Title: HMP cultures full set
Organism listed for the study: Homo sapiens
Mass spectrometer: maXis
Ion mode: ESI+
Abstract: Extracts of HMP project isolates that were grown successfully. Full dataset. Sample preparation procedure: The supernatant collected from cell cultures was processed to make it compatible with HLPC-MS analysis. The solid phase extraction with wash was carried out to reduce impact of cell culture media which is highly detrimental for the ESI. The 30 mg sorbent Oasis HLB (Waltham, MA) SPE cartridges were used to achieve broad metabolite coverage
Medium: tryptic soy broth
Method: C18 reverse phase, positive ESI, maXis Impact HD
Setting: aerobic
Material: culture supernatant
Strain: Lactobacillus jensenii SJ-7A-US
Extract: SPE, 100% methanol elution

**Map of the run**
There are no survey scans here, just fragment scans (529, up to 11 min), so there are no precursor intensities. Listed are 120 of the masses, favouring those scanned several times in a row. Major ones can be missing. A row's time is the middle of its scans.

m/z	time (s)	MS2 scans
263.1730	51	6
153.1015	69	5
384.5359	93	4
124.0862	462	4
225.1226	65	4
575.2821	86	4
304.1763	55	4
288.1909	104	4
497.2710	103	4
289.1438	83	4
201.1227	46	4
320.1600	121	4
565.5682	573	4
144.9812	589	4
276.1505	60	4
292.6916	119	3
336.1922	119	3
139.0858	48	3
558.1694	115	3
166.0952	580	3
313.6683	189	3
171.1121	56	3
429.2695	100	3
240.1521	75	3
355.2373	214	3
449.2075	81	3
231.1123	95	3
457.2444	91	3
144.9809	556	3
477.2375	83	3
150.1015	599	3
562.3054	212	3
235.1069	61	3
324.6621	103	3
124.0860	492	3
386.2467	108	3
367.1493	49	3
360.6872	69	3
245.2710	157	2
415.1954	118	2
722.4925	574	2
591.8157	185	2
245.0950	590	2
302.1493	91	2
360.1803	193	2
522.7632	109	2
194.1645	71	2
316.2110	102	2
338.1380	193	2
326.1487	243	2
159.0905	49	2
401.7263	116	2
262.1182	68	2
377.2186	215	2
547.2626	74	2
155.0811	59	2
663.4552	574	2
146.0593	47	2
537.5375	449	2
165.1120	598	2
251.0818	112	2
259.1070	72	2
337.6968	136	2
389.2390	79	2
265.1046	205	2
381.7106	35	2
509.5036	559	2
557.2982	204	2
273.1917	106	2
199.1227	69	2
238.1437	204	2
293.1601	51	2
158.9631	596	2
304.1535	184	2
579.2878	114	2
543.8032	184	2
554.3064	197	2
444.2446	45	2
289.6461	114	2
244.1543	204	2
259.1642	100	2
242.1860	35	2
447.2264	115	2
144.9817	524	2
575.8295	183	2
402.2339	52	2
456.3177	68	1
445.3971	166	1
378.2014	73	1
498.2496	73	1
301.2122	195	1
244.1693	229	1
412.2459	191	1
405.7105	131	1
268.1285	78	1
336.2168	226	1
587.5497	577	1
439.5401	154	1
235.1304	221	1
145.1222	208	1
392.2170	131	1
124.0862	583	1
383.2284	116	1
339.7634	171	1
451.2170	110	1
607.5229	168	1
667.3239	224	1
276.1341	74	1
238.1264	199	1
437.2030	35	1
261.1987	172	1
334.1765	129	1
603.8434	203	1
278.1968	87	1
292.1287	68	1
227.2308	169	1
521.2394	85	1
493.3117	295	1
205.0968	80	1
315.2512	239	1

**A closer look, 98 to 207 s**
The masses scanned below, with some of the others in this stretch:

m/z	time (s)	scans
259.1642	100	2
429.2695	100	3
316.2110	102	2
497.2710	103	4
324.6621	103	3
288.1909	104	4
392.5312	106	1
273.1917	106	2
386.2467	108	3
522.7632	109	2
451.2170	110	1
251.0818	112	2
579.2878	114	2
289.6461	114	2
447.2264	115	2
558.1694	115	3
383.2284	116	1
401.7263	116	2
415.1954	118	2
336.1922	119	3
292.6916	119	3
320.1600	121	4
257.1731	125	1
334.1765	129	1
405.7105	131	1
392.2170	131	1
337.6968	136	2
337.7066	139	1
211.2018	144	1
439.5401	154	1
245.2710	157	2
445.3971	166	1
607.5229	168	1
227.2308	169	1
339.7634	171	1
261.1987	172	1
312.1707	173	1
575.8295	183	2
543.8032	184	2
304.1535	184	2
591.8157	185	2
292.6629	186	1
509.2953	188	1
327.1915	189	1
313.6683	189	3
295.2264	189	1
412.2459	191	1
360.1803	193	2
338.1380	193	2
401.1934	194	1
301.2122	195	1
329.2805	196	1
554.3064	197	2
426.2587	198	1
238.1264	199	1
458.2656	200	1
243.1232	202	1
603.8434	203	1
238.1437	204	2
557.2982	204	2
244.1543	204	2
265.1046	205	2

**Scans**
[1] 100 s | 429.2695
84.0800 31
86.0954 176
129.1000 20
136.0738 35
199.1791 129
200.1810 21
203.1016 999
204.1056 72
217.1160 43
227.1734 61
C20H37N4O6+; most likely C20H36N4O6 as [M+H]+. No structure assigned. Confidence 0.99. Likely class: Polypeptides.
Peaks:
m/z 227.1734 C12H23N2O2+
m/z 217.1160 C9H17N2O4+
m/z 203.1016 C8H15N2O4+
m/z 199.1791 C11H23N2O+
m/z 86.0954 C5H12N+

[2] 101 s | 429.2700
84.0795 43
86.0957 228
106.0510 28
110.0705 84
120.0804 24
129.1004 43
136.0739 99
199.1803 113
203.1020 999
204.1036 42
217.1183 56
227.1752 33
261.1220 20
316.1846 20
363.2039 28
C20H37N4O6+; most likely C20H36N4O6 as [M+H]+. No structure assigned. Confidence 0.95. Likely class: Polypeptides.
Peaks:
m/z 217.1183 C9H17N2O4+
m/z 203.1020 C8H15N2O4+
m/z 199.1803 C11H23N2O+
m/z 110.0705 C5H8N3+
m/z 86.0957 C5H12N+
m/z 84.0795 C5H10N+

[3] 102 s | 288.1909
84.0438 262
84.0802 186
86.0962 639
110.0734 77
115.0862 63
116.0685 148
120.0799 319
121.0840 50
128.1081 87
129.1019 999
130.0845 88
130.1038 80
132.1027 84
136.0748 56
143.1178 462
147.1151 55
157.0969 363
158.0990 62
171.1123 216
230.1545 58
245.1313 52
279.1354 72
C13H26N3O4+; most likely C13H25N3O4 as [M+H]+. No structure assigned. Confidence 0.95.
Peaks:
m/z 171.1123 C8H15N2O2+
m/z 157.0969 C7H13N2O2+
m/z 143.1178 C7H15N2O+
m/z 136.0748 C8H10NO+
m/z 132.1027 C6H14NO2+
m/z 129.1019 C6H13N2O+
m/z 120.0799 C8H10N+
m/z 115.0862 C5H11N2O+
m/z 86.0962 C5H12N+
m/z 84.0802 C5H10N+
m/z 84.0438 C4H6NO+
Candidates for C13H25N3O4 [M+H]+, with the chance of each:
0.16 Gly-Val-Leu, CC(C)CC(NC(=O)C(NC(=O)CN)C(C)C)C(=O)O
0.11 Gly-Leu-Val, CC(C)CC(NC(=O)CN)C(=O)NC(C(=O)O)C(C)C
0.09 Gly-Val-Ile, CCC(C)C(NC(=O)C(NC(=O)CN)C(C)C)C(=O)O
0.07 Gly-Ile-Val, CCC(C)C(NC(=O)CN)C(=O)NC(C(=O)O)C(C)C
0.57 not listed

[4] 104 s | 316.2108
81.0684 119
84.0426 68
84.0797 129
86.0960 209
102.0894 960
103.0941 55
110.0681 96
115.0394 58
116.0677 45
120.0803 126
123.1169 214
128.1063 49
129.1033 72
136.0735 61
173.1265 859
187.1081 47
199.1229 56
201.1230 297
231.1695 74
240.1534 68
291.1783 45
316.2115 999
Composition C16H30NO5+; not identified further. A better scan would help confirm this.

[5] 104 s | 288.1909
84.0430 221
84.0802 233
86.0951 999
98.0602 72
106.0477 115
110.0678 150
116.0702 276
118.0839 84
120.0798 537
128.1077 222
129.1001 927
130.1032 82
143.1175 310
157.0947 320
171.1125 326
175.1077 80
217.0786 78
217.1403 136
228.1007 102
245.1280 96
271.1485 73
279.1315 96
C13H26N3O4+; most likely C13H25N3O4 as [M+H]+. No structure assigned. Confidence 0.94.
Peaks:
m/z 175.1077 C7H15N2O3+
m/z 171.1125 C8H15N2O2+
m/z 143.1175 C7H15N2O+
m/z 128.1077 C7H14NO+
m/z 120.0798 C8H10N+
m/z 116.0702 C5H10NO2+
m/z 98.0602 C5H8NO+
m/z 86.0951 C5H12N+
m/z 84.0802 C5H10N+
m/z 84.0430 C4H6NO+
Candidates for C13H25N3O4 [M+H]+, with the chance of each:
0.06 Gly-Val-Ile, CCC(C)C(NC(=O)C(NC(=O)CN)C(C)C)C(=O)O
0.04 Gly-Val-Leu, CC(C)CC(NC(=O)C(NC(=O)CN)C(C)C)C(=O)O
0.90 not listed

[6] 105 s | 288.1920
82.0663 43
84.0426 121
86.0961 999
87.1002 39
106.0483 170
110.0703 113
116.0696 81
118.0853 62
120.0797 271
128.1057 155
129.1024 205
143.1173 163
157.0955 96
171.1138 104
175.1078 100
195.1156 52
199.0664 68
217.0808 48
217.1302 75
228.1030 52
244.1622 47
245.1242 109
C13H26N3O4+; most likely C13H25N3O4 as [M+H]+. No structure assigned. Confidence 0.94. Likely class: Polypeptides.
Peaks:
m/z 175.1078 C7H15N2O3+
m/z 157.0955 C7H13N2O2+
m/z 143.1173 C7H15N2O+
m/z 129.1024 C6H13N2O+
m/z 128.1057 C7H14NO+
m/z 120.0797 C8H10N+
m/z 118.0853 C5H12NO2+
m/z 116.0696 C5H10NO2+
m/z 110.0703 C5H8N3+
m/z 106.0483 C3H8NO3+
m/z 86.0961 C5H12N+
Candidates for C13H25N3O4 [M+H]+, with the chance of each:
0.27 Leu-Gly-Val, CC(C)CC(N)C(=O)NCC(=O)NC(C(=O)O)C(C)C
0.17 Ile-Gly-Val, CCC(C)C(N)C(=O)NCC(=O)NC(C(=O)O)C(C)C
0.56 not listed

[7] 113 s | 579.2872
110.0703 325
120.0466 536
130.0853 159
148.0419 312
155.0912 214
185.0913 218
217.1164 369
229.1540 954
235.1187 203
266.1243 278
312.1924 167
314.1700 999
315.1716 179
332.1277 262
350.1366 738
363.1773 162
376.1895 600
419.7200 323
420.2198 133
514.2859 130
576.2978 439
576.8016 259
C25H39N8O8+; most likely C25H38N8O8 as [M+H]+. No structure assigned. Confidence 0.75.
Peaks:
m/z 350.1366 C18H22O7+•
m/z 229.1540 C11H21N2O3+
m/z 185.0913 C8H13N2O3+
m/z 130.0853 C6H12NO2+
m/z 110.0703 C5H8N3+

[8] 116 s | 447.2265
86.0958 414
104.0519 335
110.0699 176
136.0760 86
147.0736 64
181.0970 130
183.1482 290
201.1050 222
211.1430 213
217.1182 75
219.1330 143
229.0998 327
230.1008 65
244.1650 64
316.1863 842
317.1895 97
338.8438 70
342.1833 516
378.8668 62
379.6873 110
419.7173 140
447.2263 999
C19H35N4O6S+; most likely C19H34N4O6S as [M+H]+. No structure assigned. Confidence 0.98.
Peaks:
m/z 447.2263 C19H35N4O6S+ precursor
m/z 342.1833 C16H28N3O3S+
m/z 316.1863 C14H26N3O5+
m/z 244.1650 C11H22N3O3+
m/z 219.1330 C9H19N2O4+
m/z 217.1182 C9H17N2O4+
m/z 211.1430 C11H19N2O2+
m/z 201.1050 C9H17N2OS+
m/z 183.1482 C10H19N2O+
m/z 181.0970 C9H13N2O2+
m/z 136.0760 C8H10NO+
m/z 110.0699 C5H8N3+
m/z 104.0519 C4H10NS+
m/z 86.0958 C5H12N+
Candidates for C19H34N4O6S [M+H]+, with the chance of each:
0.08 CSCCC(N)C(=O)N1CCCC1C(=O)NC(CC(C)C)C(=O)NC(CO)C(=O)O (in silico)
0.07 CCC(C)C(NC(=O)C1CCCN1C(=O)C(N)CCSC)C(=O)NC(CO)C(=O)O (in silico)
0.85 not listed

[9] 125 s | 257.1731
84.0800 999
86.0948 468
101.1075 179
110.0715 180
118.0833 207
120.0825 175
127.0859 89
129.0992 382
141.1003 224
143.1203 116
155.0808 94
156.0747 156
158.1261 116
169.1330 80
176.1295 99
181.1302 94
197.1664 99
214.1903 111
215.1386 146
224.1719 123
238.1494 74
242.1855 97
Small ions: 101.1075 C5H13N2+, 84.0800 C5H10N+.

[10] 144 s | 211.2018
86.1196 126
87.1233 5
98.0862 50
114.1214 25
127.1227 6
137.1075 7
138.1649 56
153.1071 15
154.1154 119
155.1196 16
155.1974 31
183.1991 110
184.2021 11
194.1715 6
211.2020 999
No annotation.

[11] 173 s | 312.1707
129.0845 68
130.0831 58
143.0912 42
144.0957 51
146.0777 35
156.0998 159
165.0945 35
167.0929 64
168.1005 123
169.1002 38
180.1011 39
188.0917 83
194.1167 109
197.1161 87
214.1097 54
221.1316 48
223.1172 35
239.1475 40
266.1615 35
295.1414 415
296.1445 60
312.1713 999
Tentative composition C18H22N3O2+. Confidence 0.84.
Peaks:
m/z 312.1713 C18H22N3O2+ precursor
m/z 295.1414 C18H19N2O2+
m/z 221.1316 C17H17+
m/z 214.1097 C13H14N2O+•
m/z 197.1161 C9H15N3O2+•
m/z 194.1167 C11H16NO2+
m/z 180.1011 C10H14NO2+
m/z 169.1002 C13H13+
m/z 168.1005 C9H14NO2+
m/z 167.0929 C9H13NO2+•

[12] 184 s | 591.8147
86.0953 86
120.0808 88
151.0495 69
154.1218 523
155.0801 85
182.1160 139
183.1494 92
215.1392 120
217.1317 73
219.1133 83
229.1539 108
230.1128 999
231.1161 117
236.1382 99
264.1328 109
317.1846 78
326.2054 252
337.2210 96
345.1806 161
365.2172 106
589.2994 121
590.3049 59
Small ions: 120.0808 C8H10N+, 86.0953 C5H12N+.

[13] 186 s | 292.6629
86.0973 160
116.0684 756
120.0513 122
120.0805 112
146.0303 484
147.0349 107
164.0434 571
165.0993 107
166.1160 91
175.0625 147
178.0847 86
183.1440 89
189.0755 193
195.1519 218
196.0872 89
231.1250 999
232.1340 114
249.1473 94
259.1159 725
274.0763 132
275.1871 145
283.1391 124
Small ions: 86.0973 C5H12N+.

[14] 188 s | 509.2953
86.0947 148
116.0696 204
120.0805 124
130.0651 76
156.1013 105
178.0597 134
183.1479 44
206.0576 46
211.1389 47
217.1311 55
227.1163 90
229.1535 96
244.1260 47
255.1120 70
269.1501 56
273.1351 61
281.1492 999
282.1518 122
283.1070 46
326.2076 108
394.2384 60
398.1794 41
Small ions: 130.0651 C9H8N+, 120.0805 C8H10N+, 116.0696 C5H10NO2+.

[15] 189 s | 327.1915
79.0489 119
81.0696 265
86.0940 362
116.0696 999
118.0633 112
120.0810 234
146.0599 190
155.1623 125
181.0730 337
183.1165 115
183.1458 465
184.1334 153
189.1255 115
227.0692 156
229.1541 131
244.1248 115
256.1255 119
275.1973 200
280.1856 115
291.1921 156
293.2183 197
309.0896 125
Tentative composition C16H27N2O5+.

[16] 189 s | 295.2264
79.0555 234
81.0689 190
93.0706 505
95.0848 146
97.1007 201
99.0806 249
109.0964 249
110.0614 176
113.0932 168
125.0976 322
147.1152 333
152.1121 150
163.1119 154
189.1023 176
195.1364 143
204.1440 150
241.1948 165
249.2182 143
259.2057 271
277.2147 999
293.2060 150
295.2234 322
Mass differences fit H2O to 277.2147, 2 H2O to 259.2057, 3 H2O to 241.1948. Small ions: 163.1119 C11H15O+, 97.1007 C7H13+, 95.0848 C7H11+, 93.0706 C7H9+.

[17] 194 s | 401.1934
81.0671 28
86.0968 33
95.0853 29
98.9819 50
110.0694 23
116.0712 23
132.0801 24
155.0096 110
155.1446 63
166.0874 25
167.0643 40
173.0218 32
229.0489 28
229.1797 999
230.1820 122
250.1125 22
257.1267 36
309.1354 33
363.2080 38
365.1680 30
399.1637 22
A weak lead: LPG 10:0, C16H33O9P, [M+H]+. Confidence 0.52.
Peaks:
m/z 229.1797 C13H25O3+
m/z 155.0096 C3H8O5P+

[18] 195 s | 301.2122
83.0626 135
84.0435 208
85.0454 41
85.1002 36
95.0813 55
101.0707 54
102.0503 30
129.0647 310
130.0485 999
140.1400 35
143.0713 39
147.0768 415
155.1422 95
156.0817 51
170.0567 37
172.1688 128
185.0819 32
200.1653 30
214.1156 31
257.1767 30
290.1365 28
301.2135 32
[M+H]+ of C15H28N2O4; best candidate, uncertain: Gln-C10:0, CCCCCCCCCC(=O)NC(CCC(N)=O)C(=O)O. Confidence 0.64. Likely class: Carboxylic acids and derivatives.
Peaks:
m/z 301.2135 C15H29N2O4+ precursor
m/z 172.1688 C10H22NO+
m/z 155.1422 C10H19O+
m/z 147.0768 C5H11N2O3+
m/z 130.0485 C5H8NO3+
m/z 129.0647 C5H9N2O2+
m/z 101.0707 C4H9N2O+
m/z 84.0435 C4H6NO+
Candidates for C15H28N2O4 [M+H]+, with the chance of each:
0.64 Gln-C10:0, CCCCCCCCCC(=O)NC(CCC(N)=O)C(=O)O
0.04 2-amino-5-(decanoylamino)-5-oxopentanoic acid, CCCCCCCCCC(=O)NC(=O)CCC(N)C(=O)O
0.32 not listed

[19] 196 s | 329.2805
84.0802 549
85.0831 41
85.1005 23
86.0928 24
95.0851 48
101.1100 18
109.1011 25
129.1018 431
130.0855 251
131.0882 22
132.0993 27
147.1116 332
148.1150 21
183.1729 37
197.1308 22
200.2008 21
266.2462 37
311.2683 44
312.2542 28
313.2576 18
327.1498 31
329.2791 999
[M+H]+ of C18H36N2O3; a weak lead is Lauroyl Lysine, CCCCCCCCCCCC(=O)NCCCCC(N)C(=O)O or something close to it. Confidence 0.59. Likely class: Carboxylic acids and derivatives.
Peaks:
m/z 329.2791 C18H37N2O3+ precursor
m/z 312.2542 C18H34NO3+
m/z 311.2683 C18H35N2O2+
m/z 266.2462 C17H32NO+
m/z 183.1729 C12H23O+
m/z 147.1116 C6H15N2O2+
m/z 130.0855 C6H12NO2+
m/z 129.1018 C6H13N2O+
m/z 109.1011 C8H13+
m/z 95.0851 C7H11+
m/z 85.1005 C6H13+
m/z 84.0802 C5H10N+

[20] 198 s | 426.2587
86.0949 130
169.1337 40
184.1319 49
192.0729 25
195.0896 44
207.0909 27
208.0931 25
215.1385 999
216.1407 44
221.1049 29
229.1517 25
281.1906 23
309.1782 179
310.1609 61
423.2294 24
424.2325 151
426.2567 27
C21H36N3O6+; most likely C21H35N3O6 as [M+H]+. No structure assigned. Confidence 0.75.
Peaks:
m/z 426.2567 C21H36N3O6+ precursor
m/z 309.1782 C16H25N2O4+
m/z 215.1385 C10H19N2O3+
m/z 195.0896 C13H11N2+
m/z 184.1319 C10H18NO2+

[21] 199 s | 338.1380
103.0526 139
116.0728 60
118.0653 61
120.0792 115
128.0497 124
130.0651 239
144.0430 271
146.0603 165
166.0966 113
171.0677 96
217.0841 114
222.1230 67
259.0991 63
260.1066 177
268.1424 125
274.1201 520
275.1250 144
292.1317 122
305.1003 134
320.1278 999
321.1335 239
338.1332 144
Composition C20H20NO4+; not identified further. Confidence 0.98.
Peaks:
m/z 320.1278 C20H18NO3+
m/z 292.1317 C19H18NO2+
m/z 274.1201 C19H16NO+
m/z 260.1066 C18H14NO+
m/z 217.0841 C13H13O3+
m/z 146.0603 C9H8NO+
m/z 144.0430 C9H6NO+
m/z 130.0651 C9H8N+
m/z 128.0497 C9H6N+
m/z 120.0792 C8H10N+
m/z 118.0653 C8H8N+

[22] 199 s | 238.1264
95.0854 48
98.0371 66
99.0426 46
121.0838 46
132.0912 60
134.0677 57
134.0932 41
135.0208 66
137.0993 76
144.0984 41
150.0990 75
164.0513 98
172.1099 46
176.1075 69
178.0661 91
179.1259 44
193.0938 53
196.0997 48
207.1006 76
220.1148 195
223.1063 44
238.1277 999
Mass differences fit H2O to 220.1148. Small ions: 95.0854 C7H11+.

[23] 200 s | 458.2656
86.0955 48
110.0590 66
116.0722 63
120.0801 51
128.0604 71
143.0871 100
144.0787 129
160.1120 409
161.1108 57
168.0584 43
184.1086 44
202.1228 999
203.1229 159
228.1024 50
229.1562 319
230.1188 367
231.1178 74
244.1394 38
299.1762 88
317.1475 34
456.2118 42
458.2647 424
Small ions: 160.1120 C11H14N+, 120.0801 C8H10N+.

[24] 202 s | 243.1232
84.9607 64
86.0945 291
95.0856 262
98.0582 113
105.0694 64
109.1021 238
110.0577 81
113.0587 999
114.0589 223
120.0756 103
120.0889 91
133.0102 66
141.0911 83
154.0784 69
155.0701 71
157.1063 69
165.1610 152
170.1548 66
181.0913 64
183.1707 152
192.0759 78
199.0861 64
Small ions: 109.1021 C8H13+, 105.0694 C8H9+, 95.0856 C7H11+.

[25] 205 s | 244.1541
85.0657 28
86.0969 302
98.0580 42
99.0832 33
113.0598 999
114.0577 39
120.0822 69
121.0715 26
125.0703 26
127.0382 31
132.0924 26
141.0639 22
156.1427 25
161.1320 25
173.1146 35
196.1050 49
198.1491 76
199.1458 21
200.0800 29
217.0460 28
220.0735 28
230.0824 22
Composition C12H22NO4+; not identified further. Confidence 0.99. Likely class: Carboxylic acids and derivatives.
Peaks:
m/z 198.1491 C11H20NO2+
m/z 113.0598 C6H9O2+
m/z 86.0969 C5H12N+

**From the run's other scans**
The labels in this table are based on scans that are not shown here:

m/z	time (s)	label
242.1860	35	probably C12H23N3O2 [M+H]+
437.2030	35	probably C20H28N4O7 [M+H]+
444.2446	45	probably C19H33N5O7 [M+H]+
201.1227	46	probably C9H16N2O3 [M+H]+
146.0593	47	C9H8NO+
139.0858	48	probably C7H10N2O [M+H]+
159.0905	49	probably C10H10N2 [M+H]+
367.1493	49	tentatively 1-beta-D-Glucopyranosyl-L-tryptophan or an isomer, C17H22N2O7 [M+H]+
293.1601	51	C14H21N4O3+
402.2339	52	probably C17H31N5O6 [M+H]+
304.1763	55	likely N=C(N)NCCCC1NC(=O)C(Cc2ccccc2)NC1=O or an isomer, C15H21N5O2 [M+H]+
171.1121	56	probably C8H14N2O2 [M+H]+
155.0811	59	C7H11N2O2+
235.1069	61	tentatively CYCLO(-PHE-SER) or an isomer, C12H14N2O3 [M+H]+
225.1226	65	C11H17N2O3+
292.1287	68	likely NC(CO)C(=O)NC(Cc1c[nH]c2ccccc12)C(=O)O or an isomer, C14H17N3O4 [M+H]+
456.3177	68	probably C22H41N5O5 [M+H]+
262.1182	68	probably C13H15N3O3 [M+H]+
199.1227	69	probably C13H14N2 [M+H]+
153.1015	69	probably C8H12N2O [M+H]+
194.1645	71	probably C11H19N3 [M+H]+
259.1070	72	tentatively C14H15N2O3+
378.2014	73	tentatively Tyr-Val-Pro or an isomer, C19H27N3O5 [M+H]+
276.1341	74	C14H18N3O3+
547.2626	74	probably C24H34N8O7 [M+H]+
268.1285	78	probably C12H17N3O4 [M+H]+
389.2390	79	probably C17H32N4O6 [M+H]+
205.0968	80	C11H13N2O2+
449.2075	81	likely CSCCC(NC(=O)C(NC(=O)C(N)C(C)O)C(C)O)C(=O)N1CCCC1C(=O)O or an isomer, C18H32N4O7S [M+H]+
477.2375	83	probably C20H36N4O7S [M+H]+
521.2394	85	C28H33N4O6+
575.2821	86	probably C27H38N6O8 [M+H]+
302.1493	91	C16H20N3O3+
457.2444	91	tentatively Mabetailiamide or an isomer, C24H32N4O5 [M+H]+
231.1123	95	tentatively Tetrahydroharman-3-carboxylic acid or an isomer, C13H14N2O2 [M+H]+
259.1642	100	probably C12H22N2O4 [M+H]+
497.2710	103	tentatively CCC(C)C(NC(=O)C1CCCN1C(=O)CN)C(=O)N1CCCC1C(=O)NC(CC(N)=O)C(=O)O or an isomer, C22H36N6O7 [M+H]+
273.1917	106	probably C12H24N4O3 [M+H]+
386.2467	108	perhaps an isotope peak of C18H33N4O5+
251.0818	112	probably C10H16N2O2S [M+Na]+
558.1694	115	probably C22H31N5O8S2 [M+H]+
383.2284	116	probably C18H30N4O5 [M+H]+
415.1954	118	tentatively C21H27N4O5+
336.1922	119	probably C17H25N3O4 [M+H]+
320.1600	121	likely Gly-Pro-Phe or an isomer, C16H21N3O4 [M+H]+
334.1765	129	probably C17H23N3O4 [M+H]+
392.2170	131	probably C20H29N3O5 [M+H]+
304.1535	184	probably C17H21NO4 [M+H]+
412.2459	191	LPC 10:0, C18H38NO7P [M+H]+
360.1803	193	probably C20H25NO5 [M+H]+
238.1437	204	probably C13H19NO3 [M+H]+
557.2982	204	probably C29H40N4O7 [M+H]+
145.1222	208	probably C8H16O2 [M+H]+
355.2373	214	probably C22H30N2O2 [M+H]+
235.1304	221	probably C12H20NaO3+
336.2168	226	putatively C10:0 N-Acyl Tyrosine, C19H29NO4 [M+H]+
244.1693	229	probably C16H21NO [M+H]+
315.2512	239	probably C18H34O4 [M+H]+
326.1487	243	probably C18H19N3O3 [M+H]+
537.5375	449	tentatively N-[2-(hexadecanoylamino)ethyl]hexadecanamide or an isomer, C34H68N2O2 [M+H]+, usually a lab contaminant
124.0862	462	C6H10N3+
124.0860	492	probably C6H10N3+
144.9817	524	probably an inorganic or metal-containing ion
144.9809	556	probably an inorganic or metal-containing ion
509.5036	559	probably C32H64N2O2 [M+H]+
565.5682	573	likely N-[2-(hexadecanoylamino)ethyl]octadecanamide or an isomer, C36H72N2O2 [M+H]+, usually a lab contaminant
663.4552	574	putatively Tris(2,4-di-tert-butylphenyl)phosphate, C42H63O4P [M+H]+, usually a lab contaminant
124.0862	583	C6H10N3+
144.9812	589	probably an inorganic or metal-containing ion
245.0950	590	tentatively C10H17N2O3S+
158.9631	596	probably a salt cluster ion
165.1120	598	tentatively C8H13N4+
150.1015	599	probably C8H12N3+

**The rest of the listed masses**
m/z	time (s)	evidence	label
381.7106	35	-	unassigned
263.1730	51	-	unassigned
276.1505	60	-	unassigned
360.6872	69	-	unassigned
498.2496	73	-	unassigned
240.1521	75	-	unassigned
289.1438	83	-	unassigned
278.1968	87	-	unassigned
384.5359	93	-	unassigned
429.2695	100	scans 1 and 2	probably C20H36N4O6 [M+H]+
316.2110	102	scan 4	probably C16H30NO5+
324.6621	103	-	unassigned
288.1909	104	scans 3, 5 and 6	probably C13H25N3O4 [M+H]+
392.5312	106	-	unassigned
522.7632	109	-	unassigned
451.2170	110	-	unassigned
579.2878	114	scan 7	probably C25H38N8O8 [M+H]+
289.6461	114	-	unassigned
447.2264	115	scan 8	probably C19H34N4O6S [M+H]+
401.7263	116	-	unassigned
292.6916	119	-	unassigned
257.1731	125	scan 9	unassigned
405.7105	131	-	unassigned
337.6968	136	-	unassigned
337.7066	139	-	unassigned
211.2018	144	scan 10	unassigned
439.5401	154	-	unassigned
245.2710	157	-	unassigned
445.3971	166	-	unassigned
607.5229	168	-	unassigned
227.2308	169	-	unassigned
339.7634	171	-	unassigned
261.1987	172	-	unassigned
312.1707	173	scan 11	tentatively C18H22N3O2+
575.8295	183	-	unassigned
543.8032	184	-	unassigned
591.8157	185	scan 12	unassigned
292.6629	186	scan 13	unassigned
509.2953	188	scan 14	unassigned
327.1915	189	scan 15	tentatively C16H27N2O5+
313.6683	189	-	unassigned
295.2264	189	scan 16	unassigned
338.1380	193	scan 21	C20H20NO4+
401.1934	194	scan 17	tentatively LPG 10:0, C16H33O9P [M+H]+
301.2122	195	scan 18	tentatively Gln-C10:0, C15H28N2O4 [M+H]+
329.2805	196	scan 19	tentatively Lauroyl Lysine or an isomer, C18H36N2O3 [M+H]+
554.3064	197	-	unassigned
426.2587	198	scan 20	probably C21H35N3O6 [M+H]+
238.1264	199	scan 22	unassigned
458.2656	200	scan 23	unassigned
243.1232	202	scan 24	unassigned
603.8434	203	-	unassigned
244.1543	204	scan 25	C12H22NO4+
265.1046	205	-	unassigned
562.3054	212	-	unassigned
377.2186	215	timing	probably [M+Na]+ of the molecule that gives 355.2373 (C22H30N2O2)
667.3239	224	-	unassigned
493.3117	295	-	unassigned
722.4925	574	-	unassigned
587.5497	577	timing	probably [M+Na]+ of the molecule that gives 565.5682 (likely N-[2-(hexadecanoylamino)ethyl]octadecanamide or an isomer), usually a lab contaminant
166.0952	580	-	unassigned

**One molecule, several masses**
- At 214 s, 2 masses probably come from one molecule, C22H30N2O2: 355.2373 [M+H]+ and 377.2186 [M+Na]+.
- At 573 s, 2 masses probably come from one molecule, likely N-[2-(hexadecanoylamino)ethyl]octadecanamide or an isomer (C36H72N2O2), usually a lab contaminant: 565.5682 [M+H]+ and 587.5497 [M+Na]+.